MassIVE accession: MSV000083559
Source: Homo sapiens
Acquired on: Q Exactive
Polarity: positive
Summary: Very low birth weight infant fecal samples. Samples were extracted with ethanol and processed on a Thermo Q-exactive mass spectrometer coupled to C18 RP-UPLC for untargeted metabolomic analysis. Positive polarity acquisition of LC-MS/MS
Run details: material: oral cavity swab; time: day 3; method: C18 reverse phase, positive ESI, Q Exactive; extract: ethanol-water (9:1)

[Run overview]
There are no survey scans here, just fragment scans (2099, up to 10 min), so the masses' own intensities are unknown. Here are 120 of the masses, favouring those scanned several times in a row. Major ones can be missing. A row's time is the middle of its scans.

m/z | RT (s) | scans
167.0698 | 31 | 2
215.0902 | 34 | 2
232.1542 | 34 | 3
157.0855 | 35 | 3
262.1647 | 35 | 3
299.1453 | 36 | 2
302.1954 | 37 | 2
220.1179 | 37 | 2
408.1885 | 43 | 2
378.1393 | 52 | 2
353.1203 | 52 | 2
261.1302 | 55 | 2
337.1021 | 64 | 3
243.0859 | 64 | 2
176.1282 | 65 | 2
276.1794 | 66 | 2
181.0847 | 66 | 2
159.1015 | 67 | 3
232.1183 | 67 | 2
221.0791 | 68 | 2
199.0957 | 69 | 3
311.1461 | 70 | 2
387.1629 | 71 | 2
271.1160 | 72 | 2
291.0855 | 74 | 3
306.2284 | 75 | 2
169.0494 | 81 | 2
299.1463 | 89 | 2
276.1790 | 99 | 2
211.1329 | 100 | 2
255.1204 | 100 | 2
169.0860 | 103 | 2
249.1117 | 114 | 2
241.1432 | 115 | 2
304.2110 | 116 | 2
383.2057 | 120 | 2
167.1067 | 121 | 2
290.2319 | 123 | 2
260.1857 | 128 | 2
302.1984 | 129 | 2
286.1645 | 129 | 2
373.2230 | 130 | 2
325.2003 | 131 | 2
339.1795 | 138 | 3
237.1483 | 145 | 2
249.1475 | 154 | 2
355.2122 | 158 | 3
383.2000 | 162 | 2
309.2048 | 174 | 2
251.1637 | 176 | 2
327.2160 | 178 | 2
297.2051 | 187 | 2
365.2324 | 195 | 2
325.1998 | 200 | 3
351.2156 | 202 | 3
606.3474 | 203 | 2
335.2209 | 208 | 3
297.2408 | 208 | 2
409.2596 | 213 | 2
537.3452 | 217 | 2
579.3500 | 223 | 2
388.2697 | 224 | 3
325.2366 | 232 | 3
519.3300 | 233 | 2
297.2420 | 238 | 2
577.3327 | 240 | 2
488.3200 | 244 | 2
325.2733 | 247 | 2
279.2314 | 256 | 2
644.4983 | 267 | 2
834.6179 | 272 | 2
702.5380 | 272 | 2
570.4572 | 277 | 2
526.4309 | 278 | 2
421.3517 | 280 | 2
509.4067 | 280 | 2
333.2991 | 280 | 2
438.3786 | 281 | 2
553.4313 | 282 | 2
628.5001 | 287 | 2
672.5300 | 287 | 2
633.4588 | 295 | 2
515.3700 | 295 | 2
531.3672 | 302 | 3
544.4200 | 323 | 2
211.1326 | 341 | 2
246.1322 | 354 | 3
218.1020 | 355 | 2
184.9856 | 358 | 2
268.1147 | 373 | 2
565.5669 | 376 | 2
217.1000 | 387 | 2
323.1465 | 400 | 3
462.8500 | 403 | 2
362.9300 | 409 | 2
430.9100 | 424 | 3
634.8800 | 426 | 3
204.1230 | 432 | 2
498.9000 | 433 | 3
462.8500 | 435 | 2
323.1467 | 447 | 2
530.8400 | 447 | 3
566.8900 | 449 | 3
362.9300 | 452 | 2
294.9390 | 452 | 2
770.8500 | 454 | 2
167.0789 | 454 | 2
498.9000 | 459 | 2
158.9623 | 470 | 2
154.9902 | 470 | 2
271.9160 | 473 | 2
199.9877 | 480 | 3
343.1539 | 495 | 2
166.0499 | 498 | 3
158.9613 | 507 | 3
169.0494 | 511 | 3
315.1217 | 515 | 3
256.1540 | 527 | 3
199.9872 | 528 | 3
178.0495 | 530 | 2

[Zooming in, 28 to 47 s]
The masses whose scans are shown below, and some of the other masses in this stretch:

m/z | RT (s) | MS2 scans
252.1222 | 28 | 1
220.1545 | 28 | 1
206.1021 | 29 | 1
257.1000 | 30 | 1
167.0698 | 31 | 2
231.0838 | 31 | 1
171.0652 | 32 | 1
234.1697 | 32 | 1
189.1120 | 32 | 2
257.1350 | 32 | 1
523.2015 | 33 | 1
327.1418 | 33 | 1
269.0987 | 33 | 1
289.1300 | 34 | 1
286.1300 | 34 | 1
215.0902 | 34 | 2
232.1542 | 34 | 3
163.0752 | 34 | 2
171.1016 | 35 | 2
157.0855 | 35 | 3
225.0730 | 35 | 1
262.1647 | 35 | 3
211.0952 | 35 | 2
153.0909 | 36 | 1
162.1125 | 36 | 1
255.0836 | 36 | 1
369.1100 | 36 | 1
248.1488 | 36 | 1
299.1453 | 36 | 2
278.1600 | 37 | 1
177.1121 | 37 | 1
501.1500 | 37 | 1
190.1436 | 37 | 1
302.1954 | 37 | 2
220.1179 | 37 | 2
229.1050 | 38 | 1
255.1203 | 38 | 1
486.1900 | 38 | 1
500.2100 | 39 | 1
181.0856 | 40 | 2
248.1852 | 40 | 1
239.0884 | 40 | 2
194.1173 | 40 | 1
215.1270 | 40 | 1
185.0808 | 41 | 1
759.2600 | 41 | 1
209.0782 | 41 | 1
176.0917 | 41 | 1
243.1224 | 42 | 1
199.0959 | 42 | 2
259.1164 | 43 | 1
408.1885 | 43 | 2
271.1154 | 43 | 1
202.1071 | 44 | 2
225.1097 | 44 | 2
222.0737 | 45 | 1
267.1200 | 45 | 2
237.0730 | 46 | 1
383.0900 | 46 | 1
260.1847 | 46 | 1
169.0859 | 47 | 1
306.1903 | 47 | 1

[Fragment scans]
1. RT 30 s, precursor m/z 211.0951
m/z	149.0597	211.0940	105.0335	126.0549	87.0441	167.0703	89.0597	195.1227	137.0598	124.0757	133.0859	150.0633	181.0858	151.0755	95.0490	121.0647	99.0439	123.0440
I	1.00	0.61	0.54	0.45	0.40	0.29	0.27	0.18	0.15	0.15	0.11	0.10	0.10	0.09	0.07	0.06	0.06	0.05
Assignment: Low-mass fragments fit 89.0597 C4H9O2+, 87.0441 C4H7O2+. Often a marker: 89.0597 (polyethylene glycol unit); isomers are possible. No confident formula. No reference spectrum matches.

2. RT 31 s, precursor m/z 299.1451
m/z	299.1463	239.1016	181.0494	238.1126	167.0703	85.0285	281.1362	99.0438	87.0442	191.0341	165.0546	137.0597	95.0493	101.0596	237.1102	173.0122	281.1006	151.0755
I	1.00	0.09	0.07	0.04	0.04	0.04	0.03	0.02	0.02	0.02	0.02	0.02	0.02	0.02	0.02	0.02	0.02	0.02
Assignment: Ion formula probably C13H24NaO6+. A better scan would help confirm this.

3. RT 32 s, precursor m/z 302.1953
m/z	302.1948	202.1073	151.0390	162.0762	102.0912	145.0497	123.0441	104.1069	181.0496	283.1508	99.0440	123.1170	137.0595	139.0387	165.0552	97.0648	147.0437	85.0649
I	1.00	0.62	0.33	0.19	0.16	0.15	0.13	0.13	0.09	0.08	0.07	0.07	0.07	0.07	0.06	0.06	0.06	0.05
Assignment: Ion formula probably C15H28NO5+. Confidence 0.56.
Peak assignments:
  85.0649 C5H9O+
  97.0648 C6H9O+
  99.0440 C5H7O2+
  102.0912 C5H12NO+
  104.1069 C5H14NO+
  123.0441 C7H7O2+
  123.1170 C9H15+
  137.0595 C8H9O2+
  139.0387 C7H7O3+
  145.0497 C6H9O4+
  147.0437 C9H7O2+
  151.0390 C8H7O3+
  162.0762 C6H12NO4+
  165.0552 C9H9O3+
  202.1073 C9H16NO4+
  302.1948 precursor
Possible structures for C15H27NO5 [M+H]+ (probability):
  CC1(C)CC(O)CC(C)(C)N1CCOC(=O)CCC(=O)O, p=0.22
  CC1(C)CC(O)CC(C)(C)N1CCOC(=O)CCOC=O, p=0.08
  not listed, p=0.70

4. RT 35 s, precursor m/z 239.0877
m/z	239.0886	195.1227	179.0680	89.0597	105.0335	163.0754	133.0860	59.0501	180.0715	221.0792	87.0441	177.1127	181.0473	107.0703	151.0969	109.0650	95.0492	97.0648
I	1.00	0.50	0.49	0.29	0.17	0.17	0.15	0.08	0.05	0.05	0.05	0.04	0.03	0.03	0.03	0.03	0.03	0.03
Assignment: Ion formula probably C10H16NaO5+. A better scan would help confirm this. Confidence 0.71.
Peak assignments:
  59.0501 C3H7O+
  87.0441 C4H7O2+
  89.0597 C4H9O2+
  95.0492 C6H7O+
  97.0648 C6H9O+
  105.0335 C7H5O+
  107.0703 C4H11O3+
  109.0650 C7H9O+
  151.0969 C6H15O4+ (C4HNaO lost)
  163.0754 C10H11O2+
  179.0680 C8H12NaO3+ (C2H4O2 lost)
  181.0473 C7H10NaO4+ (C3H6O lost)
  221.0792 C10H14NaO4+ (H2O lost)
  239.0886 precursor

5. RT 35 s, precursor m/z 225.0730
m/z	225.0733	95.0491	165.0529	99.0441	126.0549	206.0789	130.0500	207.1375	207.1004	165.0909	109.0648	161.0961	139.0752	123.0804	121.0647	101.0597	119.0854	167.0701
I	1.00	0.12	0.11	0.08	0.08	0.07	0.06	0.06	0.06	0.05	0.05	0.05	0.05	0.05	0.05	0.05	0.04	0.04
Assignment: Likely formula C9H14O5 ([M+Na]+, ion C9H14NaO5+). A better scan would help confirm this. Confidence 0.73.
Peak assignments:
  95.0491 C6H7O+
  99.0441 C5H7O2+
  101.0597 C5H9O2+
  109.0648 C7H9O+
  121.0647 C8H9O+
  139.0752 C8H11O2+ (CH3NaO3 lost)
  165.0529 C7H10NaO3+ (C2H4O2 lost)
  167.0701 C9H11O3+
  225.0733 precursor

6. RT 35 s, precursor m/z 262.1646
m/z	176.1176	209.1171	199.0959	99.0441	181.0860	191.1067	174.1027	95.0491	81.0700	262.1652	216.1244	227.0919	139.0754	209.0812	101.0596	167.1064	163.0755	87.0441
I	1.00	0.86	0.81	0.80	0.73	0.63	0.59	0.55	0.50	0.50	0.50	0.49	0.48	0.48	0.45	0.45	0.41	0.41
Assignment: Likely formula C12H23NO5 ([M+H]+, ion C12H24NO5+). A better scan would help confirm this. Confidence 0.75.
Peak assignments:
  81.0700 C6H9+
  87.0441 C4H7O2+
  95.0491 C6H7O+
  99.0441 C5H7O2+
  101.0596 C5H9O2+
  139.0754 C8H11O2+
  163.0755 C10H11O2+
  167.1064 C10H15O2+
  181.0860 C10H13O3+
  191.1067 C12H15O2+
  199.0959 C10H15O4+
  209.1171 C12H17O3+ (2 H2O + NH3 lost)
  216.1244 C10H18NO4+ (C2H6O lost)
  262.1652 precursor

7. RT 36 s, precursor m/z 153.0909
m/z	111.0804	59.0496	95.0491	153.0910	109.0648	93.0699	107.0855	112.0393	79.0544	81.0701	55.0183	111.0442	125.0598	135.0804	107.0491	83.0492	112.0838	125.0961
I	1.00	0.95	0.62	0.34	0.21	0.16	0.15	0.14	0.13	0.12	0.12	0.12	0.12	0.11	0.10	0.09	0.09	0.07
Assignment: The ion is C9H13O2+. Confidence 1.00.
Peak assignments:
  55.0183 C3H3O+ (C6H10O lost)
  59.0496 C3H7O+ (C6H6O lost)
  79.0544 C6H7+ (C3H6O2 lost)
  81.0701 C6H9+ (C3H4O2 lost)
  83.0492 C5H7O+ (C4H6O lost)
  93.0699 C7H9+ (C2H4O2 lost)
  95.0491 C6H7O+ (C3H6O lost)
  107.0491 C7H7O+ (C2H6O lost)
  107.0855 C8H11+ (CH2O2 lost)
  109.0648 C7H9O+ (C2H4O lost)
  111.0442 C6H7O2+ (C3H6 lost)
  111.0804 C7H11O+ (C2H2O lost)
  125.0598 C7H9O2+ (C2H4 lost)

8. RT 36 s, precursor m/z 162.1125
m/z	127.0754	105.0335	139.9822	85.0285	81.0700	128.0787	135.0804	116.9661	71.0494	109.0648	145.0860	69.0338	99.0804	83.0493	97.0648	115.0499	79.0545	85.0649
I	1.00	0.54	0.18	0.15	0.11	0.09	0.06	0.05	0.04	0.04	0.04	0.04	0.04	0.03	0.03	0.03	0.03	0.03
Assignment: Likely formula C7H12O3 ([M+NH4]+, ion C7H16NO3+). Confidence 0.93.
Peak assignments:
  69.0338 C4H5O+
  71.0494 C4H7O+ (C3H9NO2 lost)
  81.0700 C6H9+
  85.0285 C4H5O2+
  109.0648 C7H9O+ (2 H2O + NH3 lost)
  127.0754 C7H11O2+ (H2O + NH3 lost)
  145.0860 C7H13O3+ (NH3 lost)

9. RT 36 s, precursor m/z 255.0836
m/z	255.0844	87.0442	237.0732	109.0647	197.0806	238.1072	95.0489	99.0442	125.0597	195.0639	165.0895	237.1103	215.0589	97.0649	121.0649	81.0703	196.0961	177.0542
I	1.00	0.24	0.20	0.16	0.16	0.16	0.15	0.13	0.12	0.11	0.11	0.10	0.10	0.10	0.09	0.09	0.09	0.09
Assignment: Mass differences fit H2O to 237.0732, C2H4O2 to 195.0639. Low-mass fragments fit 87.0442 C4H7O2+, 81.0703 C6H9+. No confident formula. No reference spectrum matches.

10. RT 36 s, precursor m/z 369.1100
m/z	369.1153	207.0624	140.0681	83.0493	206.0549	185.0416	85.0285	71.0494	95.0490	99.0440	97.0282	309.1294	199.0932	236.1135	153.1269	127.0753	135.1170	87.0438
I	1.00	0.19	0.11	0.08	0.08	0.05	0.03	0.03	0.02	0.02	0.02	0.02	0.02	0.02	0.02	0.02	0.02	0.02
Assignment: Low-mass fragments fit 135.1170 C10H15+, 87.0438 C4H7O2+, 85.0285 C4H5O2+. No confident formula. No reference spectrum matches.

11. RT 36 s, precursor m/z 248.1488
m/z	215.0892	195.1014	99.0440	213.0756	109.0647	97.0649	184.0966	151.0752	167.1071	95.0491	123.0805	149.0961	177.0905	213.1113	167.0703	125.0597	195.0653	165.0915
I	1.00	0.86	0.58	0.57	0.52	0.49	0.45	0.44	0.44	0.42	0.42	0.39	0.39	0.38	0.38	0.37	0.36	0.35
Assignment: Ion formula probably C11H22NO5+. Confidence 0.79.
Peak assignments:
  95.0491 C6H7O+
  97.0649 C6H9O+
  99.0440 C5H7O2+
  109.0647 C7H9O+
  125.0597 C7H9O2+
  151.0752 C9H11O2+
  165.0915 C10H13O2+
  167.0703 C9H11O3+
  167.1071 C10H15O2+
  177.0905 C11H13O2+
  184.0966 C9H14NO3+
  195.1014 C11H15O3+ (2 H2O + NH3 lost)
  213.1113 C11H17O4+ (H2O + NH3 lost)

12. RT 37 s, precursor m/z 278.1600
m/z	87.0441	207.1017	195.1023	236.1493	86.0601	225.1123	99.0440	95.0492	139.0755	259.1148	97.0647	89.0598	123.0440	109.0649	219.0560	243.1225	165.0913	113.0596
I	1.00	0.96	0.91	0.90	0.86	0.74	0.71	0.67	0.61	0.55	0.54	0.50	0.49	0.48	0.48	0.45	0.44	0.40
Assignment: The ion is C12H24NO6+. Confidence 0.94.
Peak assignments:
  87.0441 C4H7O2+
  89.0598 C4H9O2+
  95.0492 C6H7O+
  97.0647 C6H9O+
  99.0440 C5H7O2+
  109.0649 C7H9O+
  113.0596 C6H9O2+
  123.0440 C7H7O2+
  139.0755 C8H11O2+
  165.0913 C10H13O2+
  195.1023 C11H15O3+
  207.1017 C12H15O3+
  225.1123 C12H17O4+ (2 H2O + NH3 lost)
  236.1493 C10H22NO5+ (C2H2O lost)
  243.1225 C12H19O5+ (H2O + NH3 lost)

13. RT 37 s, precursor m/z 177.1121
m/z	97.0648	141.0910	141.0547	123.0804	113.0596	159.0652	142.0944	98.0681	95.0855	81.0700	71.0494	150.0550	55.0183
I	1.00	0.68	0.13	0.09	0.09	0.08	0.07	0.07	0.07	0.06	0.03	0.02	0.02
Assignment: Likely formula C8H16O4 ([M+H]+, ion C8H17O4+). Confidence 0.95.
Peak assignments:
  81.0700 C6H9+
  95.0855 C7H11+
  97.0648 C6H9O+
  113.0596 C6H9O2+
  141.0910 C8H13O2+ (2 H2O lost)
Possible structures for C8H16O4 [M+H]+ (probability):
  CC(O)C1(O)CCC(O)OC1C (in silico), p=0.08
  2,3-Dihydropyrenophorolic acid, CC(O)CCC(O)CCC(=O)O, p=0.04
  not listed, p=0.88

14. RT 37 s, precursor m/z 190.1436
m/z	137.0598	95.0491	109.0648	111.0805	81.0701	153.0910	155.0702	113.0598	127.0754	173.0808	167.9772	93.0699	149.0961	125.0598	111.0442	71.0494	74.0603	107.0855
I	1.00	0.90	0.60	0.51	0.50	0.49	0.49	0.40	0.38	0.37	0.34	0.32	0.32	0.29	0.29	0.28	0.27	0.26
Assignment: The ion is C9H20NO3+. Confidence 0.93.
Peak assignments:
  71.0494 C4H7O+
  81.0701 C6H9+
  93.0699 C7H9+
  95.0491 C6H7O+
  107.0855 C8H11+
  109.0648 C7H9O+
  111.0805 C7H11O+
  113.0598 C6H9O2+
  127.0754 C7H11O2+

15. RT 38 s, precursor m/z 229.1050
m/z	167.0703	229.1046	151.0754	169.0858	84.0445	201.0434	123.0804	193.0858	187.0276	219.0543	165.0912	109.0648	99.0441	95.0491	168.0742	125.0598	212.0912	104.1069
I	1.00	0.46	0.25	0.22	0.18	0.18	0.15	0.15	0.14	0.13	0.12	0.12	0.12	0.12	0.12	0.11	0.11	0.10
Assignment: Likely formula C11H16O5 ([M+H]+, ion C11H17O5+). A better scan would help confirm this. Confidence 0.76.
Peak assignments:
  95.0491 C6H7O+
  99.0441 C5H7O2+
  109.0648 C7H9O+
  125.0598 C7H9O2+
  151.0754 C9H11O2+ (C2H6O3 lost)
  165.0912 C10H13O2+ (CH2O2 + H2O lost)
  167.0703 C9H11O3+ (C2H6O2 lost)
  169.0858 C9H13O3+ (C2H4O2 lost)
  193.0858 C11H13O3+ (2 H2O lost)
  229.1046 precursor

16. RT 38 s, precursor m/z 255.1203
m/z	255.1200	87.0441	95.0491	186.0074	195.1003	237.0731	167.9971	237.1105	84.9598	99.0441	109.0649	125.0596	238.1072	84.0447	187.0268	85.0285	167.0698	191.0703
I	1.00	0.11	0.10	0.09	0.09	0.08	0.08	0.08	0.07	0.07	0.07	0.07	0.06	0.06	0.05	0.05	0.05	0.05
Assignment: Likely formula C11H20O5 ([M+Na]+, ion C11H20NaO5+). Confidence 0.80.
Peak assignments:
  85.0285 C4H5O2+
  87.0441 C4H7O2+
  95.0491 C6H7O+
  99.0441 C5H7O2+
  109.0649 C7H9O+
  125.0596 C7H9O2+
  167.0698 C9H11O3+
  195.1003 C9H16NaO3+ (C2H4O2 lost)
  237.1105 C11H18NaO4+ (H2O lost)
  255.1200 precursor

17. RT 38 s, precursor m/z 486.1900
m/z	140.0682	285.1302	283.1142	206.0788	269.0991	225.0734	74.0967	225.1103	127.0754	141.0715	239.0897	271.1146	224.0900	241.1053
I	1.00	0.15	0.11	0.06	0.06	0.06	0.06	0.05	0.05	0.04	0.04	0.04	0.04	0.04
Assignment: Mass differences fit C8H13NO5 to 283.1142. Low-mass fragments fit 74.0967 C4H12N+. No confident formula. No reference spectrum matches.

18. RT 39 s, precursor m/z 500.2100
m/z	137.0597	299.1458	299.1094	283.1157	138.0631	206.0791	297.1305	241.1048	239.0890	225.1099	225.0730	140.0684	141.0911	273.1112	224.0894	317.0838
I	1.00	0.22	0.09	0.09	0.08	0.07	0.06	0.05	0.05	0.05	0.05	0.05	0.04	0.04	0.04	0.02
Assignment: Ion formula probably C23H34NO11+. Another ion of the same compound would help confirm this. Confidence 0.62.
Peak assignments:
  137.0597 C8H9O2+
  141.0911 C8H13O2+
  283.1157 C14H19O6+

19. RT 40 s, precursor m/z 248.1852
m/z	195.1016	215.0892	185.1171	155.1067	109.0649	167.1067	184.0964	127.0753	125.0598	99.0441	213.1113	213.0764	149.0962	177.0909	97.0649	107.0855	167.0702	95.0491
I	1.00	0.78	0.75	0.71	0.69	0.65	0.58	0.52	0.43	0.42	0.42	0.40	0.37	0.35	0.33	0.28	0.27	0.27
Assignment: Ion formula probably C12H26NO4+. Confidence 0.61.
Peak assignments:
  95.0491 C6H7O+
  97.0649 C6H9O+
  99.0441 C5H7O2+
  107.0855 C8H11+
  109.0649 C7H9O+
  125.0598 C7H9O2+
  127.0753 C7H11O2+
  155.1067 C9H15O2+
  167.1067 C10H15O2+
  185.1171 C10H17O3+

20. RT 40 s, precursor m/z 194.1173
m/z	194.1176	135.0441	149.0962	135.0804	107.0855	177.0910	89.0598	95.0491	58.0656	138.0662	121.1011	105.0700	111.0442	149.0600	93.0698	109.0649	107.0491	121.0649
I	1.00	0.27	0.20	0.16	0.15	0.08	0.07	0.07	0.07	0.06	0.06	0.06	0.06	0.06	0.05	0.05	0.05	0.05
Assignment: The ion is C11H16NO2+. Confidence 1.00.
Peak assignments:
  93.0698 C7H9+
  95.0491 C6H7O+ (C5H9NO lost)
  105.0700 C8H9+ (C3H7NO2 lost)
  107.0491 C7H7O+ (C4H9NO lost)
  107.0855 C8H11+ (C3H5NO2 lost)
  109.0649 C7H9O+ (C4H7NO lost)
  111.0442 C6H7O2+ (C5H9N lost)
  121.0649 C8H9O+ (C3H7NO lost)
  135.0441 C8H7O2+ (C3H9N lost)
  149.0600 C9H9O2+ (C2H7N lost)
  177.0910 C11H13O2+ (NH3 lost)
  194.1176 precursor

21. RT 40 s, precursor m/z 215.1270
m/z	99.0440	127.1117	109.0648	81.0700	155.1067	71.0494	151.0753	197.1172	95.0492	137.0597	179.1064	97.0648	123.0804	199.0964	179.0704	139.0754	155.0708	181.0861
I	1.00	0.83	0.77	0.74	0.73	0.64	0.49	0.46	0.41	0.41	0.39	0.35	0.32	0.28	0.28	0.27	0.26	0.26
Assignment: Likely formula C11H18O4 ([M+H]+, ion C11H19O4+). Confidence 0.96.
Peak assignments:
  71.0494 C4H7O+
  81.0700 C6H9+
  95.0492 C6H7O+
  97.0648 C6H9O+
  99.0440 C5H7O2+
  109.0648 C7H9O+
  127.1117 C8H15O+ (C3H4O3 lost)
  137.0597 C8H9O2+
  139.0754 C8H11O2+ (C3H8O2 lost)
  151.0753 C9H11O2+
  155.0708 C8H11O3+ (C3H8O lost)
  155.1067 C9H15O2+ (C2H4O2 lost)
  179.1064 C11H15O2+ (2 H2O lost)
  181.0861 C10H13O3+
  197.1172 C11H17O3+ (H2O lost)
  199.0964 C10H15O4+ (CH4 lost)

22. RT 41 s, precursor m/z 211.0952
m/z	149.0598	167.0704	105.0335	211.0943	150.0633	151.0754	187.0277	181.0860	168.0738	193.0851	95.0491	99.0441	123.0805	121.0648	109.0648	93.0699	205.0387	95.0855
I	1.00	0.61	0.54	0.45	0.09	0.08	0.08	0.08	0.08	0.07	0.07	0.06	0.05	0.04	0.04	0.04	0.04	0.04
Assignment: Likely formula C11H14O4 ([M+H]+, ion C11H15O4+). Confidence 0.84.
Peak assignments:
  93.0699 C7H9+
  95.0491 C6H7O+
  99.0441 C5H7O2+
  105.0335 C7H5O+
  109.0648 C7H9O+
  121.0648 C8H9O+ (C3H6O3 lost)
  149.0598 C9H9O2+ (C2H6O2 lost)
  151.0754 C9H11O2+ (C2H4O2 lost)
  167.0704 C9H11O3+ (C2H4O lost)
  181.0860 C10H13O3+ (CH2O lost)
  193.0851 C11H13O3+ (H2O lost)
  211.0943 precursor
Possible structures for C11H14O4 [M+H]+ (probability):
  2-(2-Hydroxyethoxy)ethyl benzoate, O=C(OCCOCCO)c1ccccc1, p=0.48
  not listed, p=0.52

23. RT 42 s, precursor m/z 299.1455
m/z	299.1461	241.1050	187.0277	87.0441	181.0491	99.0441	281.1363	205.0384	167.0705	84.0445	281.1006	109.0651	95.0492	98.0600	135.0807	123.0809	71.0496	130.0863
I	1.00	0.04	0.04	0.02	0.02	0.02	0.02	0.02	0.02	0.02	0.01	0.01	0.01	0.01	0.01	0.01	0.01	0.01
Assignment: Likely formula C13H24O6 ([M+Na]+, ion C13H24NaO6+). Confidence 0.71.
Peak assignments:
  71.0496 C4H7O+
  87.0441 C4H7O2+
  95.0492 C6H7O+
  99.0441 C5H7O2+
  109.0651 C7H9O+
  281.1363 C13H22NaO5+ (H2O lost)
  299.1461 precursor
Possible structures for C13H24O6 [M+Na]+ (probability):
  CC1(C)OCC(C(O)C(O)C2(C)COC(C)(C)O2)O1, p=0.06
  1,3-bis(2,2-dimethyl-1,3-dioxolan-4-yl)propane-1,2-diol, CC1(C)OCC(CC(O)C(O)C2COC(C)(C)O2)O1, p=0.05
  not listed, p=0.89

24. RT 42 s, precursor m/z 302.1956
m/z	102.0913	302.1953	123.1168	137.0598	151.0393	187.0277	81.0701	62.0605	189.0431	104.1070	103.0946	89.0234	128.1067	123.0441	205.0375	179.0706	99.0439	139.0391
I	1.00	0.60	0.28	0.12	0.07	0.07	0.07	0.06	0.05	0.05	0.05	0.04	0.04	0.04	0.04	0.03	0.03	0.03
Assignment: Tentatively CC1(C)CC(OC(=O)CCC(=O)O)CC(C)(C)N1CCO (C15H27NO5, [M+H]+). Confidence 0.60.
Peak assignments:
  62.0605 C2H8NO+
  81.0701 C6H9+
  89.0234 C3H5O3+
  102.0913 C5H12NO+
  104.1070 C5H14NO+
  123.1168 C9H15+
  137.0598 C8H9O2+
  151.0393 C8H7O3+
  302.1953 precursor
Possible structures for C15H27NO5 [M+H]+ (probability):
  CC1(C)CC(OC(=O)CCC(=O)O)CC(C)(C)N1CCO, p=0.60
  CC1(C)CC(O)CC(C)(C)N1CCOC(=O)CCC(=O)O, p=0.05
  CCON1C(C)(C)CC(OC(=O)CCC(=O)O)CC1(C)C, p=0.04
  CC(O)N1C(C)(C)CC(OC(=O)CCC(=O)O)CC1(C)C, p=0.03
  not listed, p=0.28

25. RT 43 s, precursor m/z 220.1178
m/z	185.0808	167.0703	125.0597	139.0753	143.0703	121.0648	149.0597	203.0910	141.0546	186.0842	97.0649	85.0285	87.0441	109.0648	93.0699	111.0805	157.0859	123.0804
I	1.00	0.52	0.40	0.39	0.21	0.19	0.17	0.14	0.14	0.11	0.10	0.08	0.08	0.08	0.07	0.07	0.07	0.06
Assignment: Comes out with scan 5, and the two masses fit one molecule, C9H14O5, as [M+Na]+ there and [M+NH4]+ here. That would make the ion C9H18NO5+.
Peak assignments:
  85.0285 C4H5O2+
  87.0441 C4H7O2+
  93.0699 C7H9+
  97.0649 C6H9O+
  109.0648 C7H9O+
  111.0805 C7H11O+
  121.0648 C8H9O+
  125.0597 C7H9O2+
  139.0753 C8H11O2+
  141.0546 C7H9O3+
  143.0703 C7H11O3+ (C2H7NO2 lost)
  149.0597 C9H9O2+
  157.0859 C8H13O3+ (CH5NO2 lost)
  167.0703 C9H11O3+ (2 H2O + NH3 lost)
  185.0808 C9H13O4+ (H2O + NH3 lost)
  203.0910 C9H15O5+ (NH3 lost)
Possible structures for C9H14O5 [M+NH4]+ (probability):
  3-hydroxy-4-(6-oxooxan-2-yl)butanoic acid, O=C(O)CC(O)CC1CCCC(=O)O1, p=0.04
  4-oxononanedioic acid, O=C(O)CCCCC(=O)CCC(=O)O, p=0.04
  O=C(O)CCC1CCC(CC(=O)O)O1 (in silico), p=0.03
  not listed, p=0.89

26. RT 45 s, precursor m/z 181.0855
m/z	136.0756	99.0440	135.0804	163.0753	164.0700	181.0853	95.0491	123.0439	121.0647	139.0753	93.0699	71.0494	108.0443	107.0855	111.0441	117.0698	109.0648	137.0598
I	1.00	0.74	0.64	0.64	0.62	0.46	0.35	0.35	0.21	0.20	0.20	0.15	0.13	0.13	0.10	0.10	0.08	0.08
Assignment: The ion is C10H13O3+. A better scan would help confirm this. Confidence 0.97.
Peak assignments:
  71.0494 C4H7O+
  93.0699 C7H9+ (C3H4O3 lost)
  95.0491 C6H7O+ (C4H6O2 lost)
  99.0440 C5H7O2+ (C5H6O lost)
  107.0855 C8H11+ (C2H2O3 lost)
  109.0648 C7H9O+ (C3H4O2 lost)
  111.0441 C6H7O2+ (C4H6O lost)
  117.0698 C9H9+ (CH2O2 + H2O lost)
  121.0647 C8H9O+ (C2H4O2 lost)
  123.0439 C7H7O2+ (C3H6O lost)
  137.0598 C8H9O2+ (C2H4O lost)
  139.0753 C8H11O2+ (C2H2O lost)
  163.0753 C10H11O2+ (H2O lost)
  181.0853 precursor

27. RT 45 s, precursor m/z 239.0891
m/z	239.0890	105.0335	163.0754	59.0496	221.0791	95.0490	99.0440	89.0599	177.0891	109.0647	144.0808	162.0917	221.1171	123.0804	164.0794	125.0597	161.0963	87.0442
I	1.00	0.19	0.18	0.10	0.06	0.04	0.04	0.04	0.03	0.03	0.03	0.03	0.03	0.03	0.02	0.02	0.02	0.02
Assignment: Ion formula probably C10H16NaO5+. A better scan would help confirm this. Confidence 0.80.
Peak assignments:
  59.0496 C3H7O+
  87.0442 C4H7O2+
  89.0599 C4H9O2+
  95.0490 C6H7O+
  99.0440 C5H7O2+
  105.0335 C7H5O+
  109.0647 C7H9O+
  125.0597 C7H9O2+
  163.0754 C10H11O2+
  177.0891 C9H14NaO2+ (CH2O3 lost)
  221.0791 C10H14NaO4+ (H2O lost)
  239.0890 precursor

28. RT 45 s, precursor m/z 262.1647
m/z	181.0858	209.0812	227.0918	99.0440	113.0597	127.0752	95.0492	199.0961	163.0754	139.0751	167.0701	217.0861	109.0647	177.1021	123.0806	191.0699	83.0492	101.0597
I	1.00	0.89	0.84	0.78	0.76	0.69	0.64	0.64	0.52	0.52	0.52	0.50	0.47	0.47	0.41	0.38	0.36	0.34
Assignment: Ion formula probably C12H24NO5+. A better scan would help confirm this. Confidence 0.77.
Peak assignments:
  83.0492 C5H7O+
  95.0492 C6H7O+
  99.0440 C5H7O2+
  101.0597 C5H9O2+
  109.0647 C7H9O+
  113.0597 C6H9O2+
  127.0752 C7H11O2+
  139.0751 C8H11O2+
  163.0754 C10H11O2+
  167.0701 C9H11O3+
  181.0858 C10H13O3+
  199.0961 C10H15O4+

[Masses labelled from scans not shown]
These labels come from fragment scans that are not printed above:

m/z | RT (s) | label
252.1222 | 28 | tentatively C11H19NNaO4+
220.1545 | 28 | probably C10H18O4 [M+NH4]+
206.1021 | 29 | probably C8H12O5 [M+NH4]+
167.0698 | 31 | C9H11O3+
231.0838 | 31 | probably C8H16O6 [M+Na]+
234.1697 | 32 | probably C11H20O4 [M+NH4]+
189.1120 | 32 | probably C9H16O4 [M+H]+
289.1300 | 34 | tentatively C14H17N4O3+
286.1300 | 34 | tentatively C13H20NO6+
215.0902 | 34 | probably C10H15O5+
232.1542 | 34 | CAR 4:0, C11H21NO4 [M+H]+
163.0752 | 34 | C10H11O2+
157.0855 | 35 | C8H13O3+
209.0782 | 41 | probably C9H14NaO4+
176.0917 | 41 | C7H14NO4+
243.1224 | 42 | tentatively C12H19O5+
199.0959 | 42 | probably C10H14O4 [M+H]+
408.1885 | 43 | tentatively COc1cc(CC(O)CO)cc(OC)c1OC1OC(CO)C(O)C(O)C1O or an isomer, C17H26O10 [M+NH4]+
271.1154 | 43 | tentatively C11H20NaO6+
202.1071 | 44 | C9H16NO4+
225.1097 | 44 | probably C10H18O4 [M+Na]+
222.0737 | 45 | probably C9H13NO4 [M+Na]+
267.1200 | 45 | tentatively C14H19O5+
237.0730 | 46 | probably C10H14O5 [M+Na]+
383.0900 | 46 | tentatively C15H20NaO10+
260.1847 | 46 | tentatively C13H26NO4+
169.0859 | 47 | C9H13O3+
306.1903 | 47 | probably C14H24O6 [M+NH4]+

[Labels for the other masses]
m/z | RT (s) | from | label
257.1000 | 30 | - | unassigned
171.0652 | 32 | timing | probably [M+H-H2O]+ of the molecule that gives 206.1021 (C8H12O5)
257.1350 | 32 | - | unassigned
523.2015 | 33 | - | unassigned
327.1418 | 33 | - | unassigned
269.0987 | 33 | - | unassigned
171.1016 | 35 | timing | probably [M+H-H2O]+ of the molecule that gives 189.1120 (C9H16O4)
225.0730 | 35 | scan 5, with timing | probably [M+Na]+ of the molecule that gives 220.1179 (C9H14O5)
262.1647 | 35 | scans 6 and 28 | probably C12H23NO5 [M+H]+
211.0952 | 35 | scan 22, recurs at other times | probably C11H14O4 [M+H]+ (perhaps background, or a peak's tail)
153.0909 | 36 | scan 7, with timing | probably [M+H-2H2O]+ of the molecule that gives 189.1120 (C9H16O4)
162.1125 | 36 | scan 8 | probably C7H12O3 [M+NH4]+
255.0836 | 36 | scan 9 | unassigned
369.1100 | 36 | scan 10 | unassigned
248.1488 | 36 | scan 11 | tentatively C11H22NO5+
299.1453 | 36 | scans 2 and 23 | probably C13H24O6 [M+Na]+
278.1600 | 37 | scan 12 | C12H24NO6+
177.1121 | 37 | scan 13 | probably C8H16O4 [M+H]+
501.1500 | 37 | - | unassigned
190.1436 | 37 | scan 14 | C9H20NO3+
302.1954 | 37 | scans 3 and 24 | tentatively CC1(C)CC(OC(=O)CCC(=O)O)CC(C)(C)N1CCO, C15H27NO5 [M+H]+, usually a lab contaminant
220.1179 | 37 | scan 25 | probably C9H14O5 [M+NH4]+
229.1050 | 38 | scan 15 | probably C11H16O5 [M+H]+
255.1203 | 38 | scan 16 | probably C11H20O5 [M+Na]+
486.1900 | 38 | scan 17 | unassigned
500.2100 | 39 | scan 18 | tentatively C23H34NO11+
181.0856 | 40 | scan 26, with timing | probably [M+H-H2O]+ of the molecule that gives 199.0959 (C10H14O4)
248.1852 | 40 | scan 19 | tentatively C12H26NO4+
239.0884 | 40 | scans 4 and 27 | tentatively C10H16NaO5+
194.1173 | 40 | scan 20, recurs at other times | C11H16NO2+ (perhaps background, or a peak's tail)
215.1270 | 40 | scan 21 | probably C11H18O4 [M+H]+
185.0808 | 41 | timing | probably [M+H-H2O]+ of the molecule that gives 220.1179 (C9H14O5)
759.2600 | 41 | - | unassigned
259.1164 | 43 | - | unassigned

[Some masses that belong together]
- At 29 s, 2 masses probably come from one molecule, C8H12O5: 206.1021 [M+NH4]+ and 171.0652 [M+H-H2O]+.
- At 32 s, 3 masses probably come from one molecule, C9H16O4: 189.1120 [M+H]+, 171.1016 [M+H-H2O]+ and 153.0909 [M+H-2H2O]+.
- At 37 s, 3 masses probably come from one molecule, C9H14O5: 220.1179 [M+NH4]+, 225.0730 [M+Na]+ and 185.0808 [M+H-H2O]+.
- At 42 s, 2 masses probably come from one molecule, C10H14O4: 199.0959 [M+H]+ and 181.0856 [M+H-H2O]+.